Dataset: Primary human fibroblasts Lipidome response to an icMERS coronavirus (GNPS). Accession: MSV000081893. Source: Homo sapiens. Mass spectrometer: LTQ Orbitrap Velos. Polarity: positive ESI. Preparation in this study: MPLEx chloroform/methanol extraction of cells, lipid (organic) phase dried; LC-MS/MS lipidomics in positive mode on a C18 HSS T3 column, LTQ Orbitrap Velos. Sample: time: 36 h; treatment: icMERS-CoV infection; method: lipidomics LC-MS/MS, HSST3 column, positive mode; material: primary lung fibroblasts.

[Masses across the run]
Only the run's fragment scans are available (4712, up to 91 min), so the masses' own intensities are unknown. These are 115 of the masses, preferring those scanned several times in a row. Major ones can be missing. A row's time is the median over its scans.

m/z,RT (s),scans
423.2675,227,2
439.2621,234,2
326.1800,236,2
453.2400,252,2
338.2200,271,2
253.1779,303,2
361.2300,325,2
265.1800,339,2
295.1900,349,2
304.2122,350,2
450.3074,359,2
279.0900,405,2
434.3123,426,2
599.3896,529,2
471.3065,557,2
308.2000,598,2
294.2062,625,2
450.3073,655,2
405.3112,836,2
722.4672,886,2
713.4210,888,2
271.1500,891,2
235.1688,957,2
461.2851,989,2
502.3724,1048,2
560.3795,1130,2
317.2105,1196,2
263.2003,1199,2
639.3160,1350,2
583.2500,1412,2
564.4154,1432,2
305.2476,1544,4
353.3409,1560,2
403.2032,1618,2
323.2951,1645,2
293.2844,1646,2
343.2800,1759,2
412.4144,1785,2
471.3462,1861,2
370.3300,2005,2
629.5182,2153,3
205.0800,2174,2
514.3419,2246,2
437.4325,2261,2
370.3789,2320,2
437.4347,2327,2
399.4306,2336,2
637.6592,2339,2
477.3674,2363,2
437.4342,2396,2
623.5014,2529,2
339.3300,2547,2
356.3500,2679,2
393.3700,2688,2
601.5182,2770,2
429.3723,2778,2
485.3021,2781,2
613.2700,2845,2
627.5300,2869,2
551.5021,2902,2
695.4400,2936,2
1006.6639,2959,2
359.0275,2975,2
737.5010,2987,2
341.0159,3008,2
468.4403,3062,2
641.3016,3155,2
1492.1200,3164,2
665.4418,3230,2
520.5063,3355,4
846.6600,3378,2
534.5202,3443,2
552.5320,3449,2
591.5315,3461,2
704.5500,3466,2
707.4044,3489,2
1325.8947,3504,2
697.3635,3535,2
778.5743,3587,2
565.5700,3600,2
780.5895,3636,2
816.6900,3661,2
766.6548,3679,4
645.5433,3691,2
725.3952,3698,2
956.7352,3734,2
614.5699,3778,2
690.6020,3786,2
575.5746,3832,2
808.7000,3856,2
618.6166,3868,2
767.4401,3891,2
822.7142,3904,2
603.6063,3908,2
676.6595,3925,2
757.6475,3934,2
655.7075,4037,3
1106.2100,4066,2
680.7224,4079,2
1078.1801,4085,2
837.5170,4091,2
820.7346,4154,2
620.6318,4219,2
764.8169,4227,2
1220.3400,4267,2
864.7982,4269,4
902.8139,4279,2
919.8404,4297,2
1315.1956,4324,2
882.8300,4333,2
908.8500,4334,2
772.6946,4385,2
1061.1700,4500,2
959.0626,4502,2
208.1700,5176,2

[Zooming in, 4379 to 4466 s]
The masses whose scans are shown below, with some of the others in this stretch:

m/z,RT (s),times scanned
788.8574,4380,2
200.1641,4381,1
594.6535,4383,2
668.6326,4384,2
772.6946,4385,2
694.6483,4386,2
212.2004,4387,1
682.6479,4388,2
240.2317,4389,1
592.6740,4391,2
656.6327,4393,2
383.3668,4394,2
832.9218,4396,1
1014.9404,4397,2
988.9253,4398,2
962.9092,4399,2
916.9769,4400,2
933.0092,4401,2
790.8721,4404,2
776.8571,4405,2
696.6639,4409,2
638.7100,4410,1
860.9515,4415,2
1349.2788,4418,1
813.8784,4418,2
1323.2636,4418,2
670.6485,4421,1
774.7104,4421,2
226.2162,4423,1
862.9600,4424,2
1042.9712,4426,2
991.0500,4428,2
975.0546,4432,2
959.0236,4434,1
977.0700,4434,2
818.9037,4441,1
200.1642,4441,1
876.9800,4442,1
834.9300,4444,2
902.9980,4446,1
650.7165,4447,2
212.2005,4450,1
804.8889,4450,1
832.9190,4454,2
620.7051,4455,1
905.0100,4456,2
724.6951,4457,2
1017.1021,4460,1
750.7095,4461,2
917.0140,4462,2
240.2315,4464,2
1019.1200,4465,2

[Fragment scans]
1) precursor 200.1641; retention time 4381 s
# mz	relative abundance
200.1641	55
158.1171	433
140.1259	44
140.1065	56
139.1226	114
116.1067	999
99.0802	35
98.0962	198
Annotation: Ion C11H22NO2+, likely [M+H]+ of C11H21NO2; structure open. Confidence 0.74.
Peak formulas, by exact mass:
- 98.0962 C6H12N+
- 116.1067 C6H14NO+ (loss of C5H8O)
- 140.1065 C8H14NO+ (loss of C3H8O)
- 158.1171 C8H16NO2+ (loss of C3H6)
- 200.1641 C11H22NO2+ precursor

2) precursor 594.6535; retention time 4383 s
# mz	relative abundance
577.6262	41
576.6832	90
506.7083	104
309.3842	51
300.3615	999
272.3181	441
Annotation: Ion formula C40H84NO+; adduct and structure open. A better scan would help confirm this.

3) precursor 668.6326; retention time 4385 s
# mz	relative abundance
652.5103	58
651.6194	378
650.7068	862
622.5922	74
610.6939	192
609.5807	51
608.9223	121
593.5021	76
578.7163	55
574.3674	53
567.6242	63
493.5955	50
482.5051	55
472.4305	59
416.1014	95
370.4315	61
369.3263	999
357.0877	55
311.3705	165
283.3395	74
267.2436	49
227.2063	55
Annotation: Tentative composition C45H82NO2+. A better scan would help confirm this.

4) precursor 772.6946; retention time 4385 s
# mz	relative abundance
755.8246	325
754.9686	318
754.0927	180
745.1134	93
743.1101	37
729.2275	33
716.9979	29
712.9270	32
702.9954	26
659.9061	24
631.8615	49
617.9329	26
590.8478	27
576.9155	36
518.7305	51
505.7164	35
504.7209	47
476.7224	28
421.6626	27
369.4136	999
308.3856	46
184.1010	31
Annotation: Tentative composition C53H90NO2+. A better scan would help confirm this. Some main peaks are unassigned, so the spectrum may be mixed.

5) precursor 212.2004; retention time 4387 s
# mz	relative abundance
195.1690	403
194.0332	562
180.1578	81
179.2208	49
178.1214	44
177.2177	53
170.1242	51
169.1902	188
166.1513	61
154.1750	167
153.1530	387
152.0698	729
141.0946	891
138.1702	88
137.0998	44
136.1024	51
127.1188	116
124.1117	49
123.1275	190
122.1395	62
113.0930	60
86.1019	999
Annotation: Tentative composition C13H26NO+. Some main peaks are unassigned, so the spectrum may be mixed.

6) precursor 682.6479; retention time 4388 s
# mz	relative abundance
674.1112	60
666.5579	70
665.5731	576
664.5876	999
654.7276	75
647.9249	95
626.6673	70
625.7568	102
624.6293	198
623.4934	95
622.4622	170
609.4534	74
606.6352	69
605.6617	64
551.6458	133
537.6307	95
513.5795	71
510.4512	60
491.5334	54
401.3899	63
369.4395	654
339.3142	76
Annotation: Tentative composition C46H84NO2+. A better scan would help confirm this.

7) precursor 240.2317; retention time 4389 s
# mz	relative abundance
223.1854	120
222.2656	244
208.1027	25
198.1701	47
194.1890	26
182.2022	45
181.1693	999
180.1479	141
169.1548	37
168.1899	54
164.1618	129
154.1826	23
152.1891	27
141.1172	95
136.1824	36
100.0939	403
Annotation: Tentative composition C15H30NO+. A better scan would help confirm this. Some main peaks are unassigned, so the spectrum may be mixed.

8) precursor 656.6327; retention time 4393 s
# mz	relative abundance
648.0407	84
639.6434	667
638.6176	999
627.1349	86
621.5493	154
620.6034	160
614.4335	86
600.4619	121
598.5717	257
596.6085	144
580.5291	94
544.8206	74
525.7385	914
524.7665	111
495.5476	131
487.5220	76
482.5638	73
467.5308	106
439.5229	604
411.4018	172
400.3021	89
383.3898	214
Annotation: Tentative composition C44H82NO2+. A better scan would help confirm this.

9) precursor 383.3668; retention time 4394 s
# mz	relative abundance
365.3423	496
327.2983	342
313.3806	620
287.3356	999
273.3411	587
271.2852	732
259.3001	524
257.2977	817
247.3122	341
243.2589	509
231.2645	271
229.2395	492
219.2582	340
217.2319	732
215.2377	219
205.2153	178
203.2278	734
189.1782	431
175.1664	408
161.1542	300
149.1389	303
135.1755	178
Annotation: Ion formula C28H47+; adduct and structure open. A better scan would help confirm this. Some main peaks are unassigned, so the spectrum may be mixed.

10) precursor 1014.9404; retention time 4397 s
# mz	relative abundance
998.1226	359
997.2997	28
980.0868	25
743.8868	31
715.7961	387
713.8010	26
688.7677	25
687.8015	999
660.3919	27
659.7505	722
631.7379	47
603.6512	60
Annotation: Tentative composition C65H124NO6+.

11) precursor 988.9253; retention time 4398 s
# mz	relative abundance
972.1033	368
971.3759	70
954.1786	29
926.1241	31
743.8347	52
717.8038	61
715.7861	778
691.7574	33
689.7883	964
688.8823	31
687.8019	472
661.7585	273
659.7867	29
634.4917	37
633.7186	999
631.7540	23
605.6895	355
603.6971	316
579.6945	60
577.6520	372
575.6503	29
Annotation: Ion formula C63H122NO6+; adduct and structure open. A better scan would help confirm this. Confidence 0.90.
Peak formulas, by exact mass:
- 605.6895 C43H89+
- 661.7585 C47H97+
- 689.7883 C49H101+
- 743.8347 C53H107+

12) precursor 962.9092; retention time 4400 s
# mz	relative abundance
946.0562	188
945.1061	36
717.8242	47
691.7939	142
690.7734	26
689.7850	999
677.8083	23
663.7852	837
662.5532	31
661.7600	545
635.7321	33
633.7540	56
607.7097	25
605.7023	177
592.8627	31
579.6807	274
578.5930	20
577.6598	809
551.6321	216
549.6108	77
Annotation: Tentative composition C61H120NO6+.
Peak formulas, by exact mass:
- 577.6598 C41H85+
- 661.7600 C47H97+
- 689.7850 C49H101+
- 717.8242 C51H105+

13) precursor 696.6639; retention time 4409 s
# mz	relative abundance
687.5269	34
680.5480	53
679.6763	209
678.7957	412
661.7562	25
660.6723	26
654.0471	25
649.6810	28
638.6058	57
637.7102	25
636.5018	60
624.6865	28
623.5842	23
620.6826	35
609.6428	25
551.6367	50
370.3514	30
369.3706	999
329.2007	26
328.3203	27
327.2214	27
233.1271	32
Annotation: Tentative composition C47H86NO2+. A better scan would help confirm this. Confidence 0.81.
Peak formulas, by exact mass:
- 369.3706 C24H49O2+

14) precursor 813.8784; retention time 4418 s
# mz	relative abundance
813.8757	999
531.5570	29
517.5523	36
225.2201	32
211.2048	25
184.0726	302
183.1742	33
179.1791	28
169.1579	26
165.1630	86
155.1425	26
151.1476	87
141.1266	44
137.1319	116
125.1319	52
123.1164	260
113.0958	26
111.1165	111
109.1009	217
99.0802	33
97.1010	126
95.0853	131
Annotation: Fragments with one fitting formula: 151.1476 C11H19+, 125.1319 C9H17+, 123.1164 C9H15+, 111.1165 C8H15+, 109.1009 C8H13+, 97.1010 C7H13+, 95.0853 C7H11+.

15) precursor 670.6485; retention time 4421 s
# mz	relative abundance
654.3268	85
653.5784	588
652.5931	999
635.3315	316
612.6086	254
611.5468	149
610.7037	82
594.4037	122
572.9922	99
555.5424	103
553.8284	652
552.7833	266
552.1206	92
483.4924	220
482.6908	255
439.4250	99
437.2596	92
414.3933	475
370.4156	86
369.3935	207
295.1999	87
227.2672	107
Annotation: Tentative composition C45H84NO2+. A better scan would help confirm this.

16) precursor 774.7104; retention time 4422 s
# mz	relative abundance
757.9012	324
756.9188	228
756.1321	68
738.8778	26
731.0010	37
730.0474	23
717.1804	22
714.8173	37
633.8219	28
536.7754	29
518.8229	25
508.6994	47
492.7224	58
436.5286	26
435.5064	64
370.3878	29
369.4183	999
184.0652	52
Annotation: Tentative composition C53H92NO2+. A better scan would help confirm this.

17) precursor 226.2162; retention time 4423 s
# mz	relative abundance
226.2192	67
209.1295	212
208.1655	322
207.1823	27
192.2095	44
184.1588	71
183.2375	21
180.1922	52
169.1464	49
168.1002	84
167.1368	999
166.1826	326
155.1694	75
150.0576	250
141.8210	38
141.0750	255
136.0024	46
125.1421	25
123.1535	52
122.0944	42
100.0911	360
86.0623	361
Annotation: Tentative composition C14H28NO+. A better scan would help confirm this. Some main peaks are unassigned, so the spectrum may be mixed.

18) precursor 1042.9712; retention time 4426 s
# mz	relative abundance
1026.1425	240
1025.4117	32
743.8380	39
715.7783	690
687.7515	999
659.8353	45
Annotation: Tentative composition C67H128NO6+. A better scan would help confirm this.

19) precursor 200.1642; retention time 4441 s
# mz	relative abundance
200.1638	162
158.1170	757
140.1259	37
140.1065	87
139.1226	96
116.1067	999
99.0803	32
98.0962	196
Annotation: Ion C11H22NO2+, likely [M+H]+ of C11H21NO2; structure open. Confidence 0.74.
Peak formulas, by exact mass:
- 98.0962 C6H12N+
- 116.1067 C6H14NO+ (loss of C5H8O)
- 140.1065 C8H14NO+ (loss of C3H8O)
- 158.1170 C8H16NO2+ (loss of C3H6)
- 200.1638 C11H22NO2+ precursor

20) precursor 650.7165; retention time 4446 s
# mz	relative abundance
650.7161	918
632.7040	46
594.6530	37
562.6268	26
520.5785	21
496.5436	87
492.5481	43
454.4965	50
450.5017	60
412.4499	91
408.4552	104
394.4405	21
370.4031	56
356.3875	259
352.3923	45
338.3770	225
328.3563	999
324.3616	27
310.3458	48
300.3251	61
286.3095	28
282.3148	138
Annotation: Tentative composition C44H92NO+. Confidence 0.68.
Peak formulas, by exact mass:
- 282.3148 C19H40N+
- 300.3251 C19H42NO+
- 310.3458 C21H44N+
- 328.3563 C21H46NO+
- 338.3770 C23H48N+
- 352.3923 C24H50N+
- 356.3875 C23H50NO+
- 370.4031 C24H52NO+
- 408.4552 C28H58N+
- 412.4499 C27H58NO+
- 450.5017 C31H64N+
- 454.4965 C30H64NO+
- 492.5481 C34H70N+
- 496.5436 C33H70NO+
- 632.7040 C44H90N+ (loss of H2O)
- 650.7161 C44H92NO+ precursor

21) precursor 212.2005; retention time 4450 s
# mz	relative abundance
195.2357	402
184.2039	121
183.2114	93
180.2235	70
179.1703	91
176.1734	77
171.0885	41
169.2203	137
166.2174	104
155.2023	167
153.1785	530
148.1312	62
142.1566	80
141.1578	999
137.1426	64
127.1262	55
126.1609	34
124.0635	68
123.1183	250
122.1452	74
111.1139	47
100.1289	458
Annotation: Tentative composition C13H26NO+. A better scan would help confirm this. Some main peaks are unassigned, so the spectrum may be mixed.

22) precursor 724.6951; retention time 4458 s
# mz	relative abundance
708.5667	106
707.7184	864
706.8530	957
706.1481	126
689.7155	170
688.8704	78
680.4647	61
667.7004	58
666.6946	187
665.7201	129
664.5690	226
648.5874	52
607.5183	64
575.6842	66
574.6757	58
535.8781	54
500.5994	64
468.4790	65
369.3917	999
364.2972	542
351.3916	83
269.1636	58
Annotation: Tentative composition C49H90NO2+.

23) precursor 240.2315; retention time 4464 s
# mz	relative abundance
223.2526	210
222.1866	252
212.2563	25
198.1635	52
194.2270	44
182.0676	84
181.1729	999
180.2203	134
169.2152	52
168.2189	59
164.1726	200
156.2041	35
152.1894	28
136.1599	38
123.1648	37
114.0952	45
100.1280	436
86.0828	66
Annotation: Ion formula C15H30NO+; adduct and structure open. A better scan would help confirm this. Some main peaks are unassigned, so the spectrum may be mixed.

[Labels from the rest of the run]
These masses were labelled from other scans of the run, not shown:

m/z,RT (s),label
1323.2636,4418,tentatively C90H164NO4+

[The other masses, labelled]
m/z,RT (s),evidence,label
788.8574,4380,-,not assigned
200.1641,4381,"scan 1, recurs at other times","probably C11H21NO2 [M+H]+ (perhaps background, or a peak's tail)"
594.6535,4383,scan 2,probably C40H84NO+
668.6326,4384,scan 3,tentatively C45H82NO2+
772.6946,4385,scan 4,tentatively C53H90NO2+ (the spectrum may be mixed)
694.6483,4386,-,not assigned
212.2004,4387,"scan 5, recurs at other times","tentatively C13H26NO+ (the spectrum may be mixed) (perhaps background, or a peak's tail)"
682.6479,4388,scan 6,tentatively C46H84NO2+
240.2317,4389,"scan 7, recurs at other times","tentatively C15H30NO+ (the spectrum may be mixed) (perhaps background, or a peak's tail)"
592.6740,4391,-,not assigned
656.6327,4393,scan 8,tentatively C44H82NO2+
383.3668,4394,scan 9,probably C28H47+ (the spectrum may be mixed)
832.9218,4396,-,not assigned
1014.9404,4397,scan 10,tentatively C65H124NO6+
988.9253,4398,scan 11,probably C63H122NO6+
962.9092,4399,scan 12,tentatively C61H120NO6+
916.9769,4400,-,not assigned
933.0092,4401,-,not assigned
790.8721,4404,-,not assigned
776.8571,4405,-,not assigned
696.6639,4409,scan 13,tentatively C47H86NO2+
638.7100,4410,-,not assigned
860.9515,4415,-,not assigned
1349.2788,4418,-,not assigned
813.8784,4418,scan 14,not assigned
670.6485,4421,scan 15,tentatively C45H84NO2+
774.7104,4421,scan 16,tentatively C53H92NO2+
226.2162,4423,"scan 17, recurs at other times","tentatively C14H28NO+ (the spectrum may be mixed) (perhaps background, or a peak's tail)"
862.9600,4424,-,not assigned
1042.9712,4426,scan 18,tentatively C67H128NO6+
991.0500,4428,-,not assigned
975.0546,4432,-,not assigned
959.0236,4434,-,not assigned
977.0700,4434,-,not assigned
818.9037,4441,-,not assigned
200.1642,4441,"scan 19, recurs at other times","probably C11H21NO2 [M+H]+ (perhaps background, or a peak's tail)"
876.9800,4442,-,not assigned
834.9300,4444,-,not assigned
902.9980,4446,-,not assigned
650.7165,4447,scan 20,tentatively C44H92NO+
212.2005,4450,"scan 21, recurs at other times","tentatively C13H26NO+ (the spectrum may be mixed) (perhaps background, or a peak's tail)"
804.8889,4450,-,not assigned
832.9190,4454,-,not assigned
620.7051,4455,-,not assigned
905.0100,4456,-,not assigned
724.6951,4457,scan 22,tentatively C49H90NO2+
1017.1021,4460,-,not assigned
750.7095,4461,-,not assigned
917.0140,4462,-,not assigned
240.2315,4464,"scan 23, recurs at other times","probably C15H30NO+ (the spectrum may be mixed) (perhaps background, or a peak's tail)"
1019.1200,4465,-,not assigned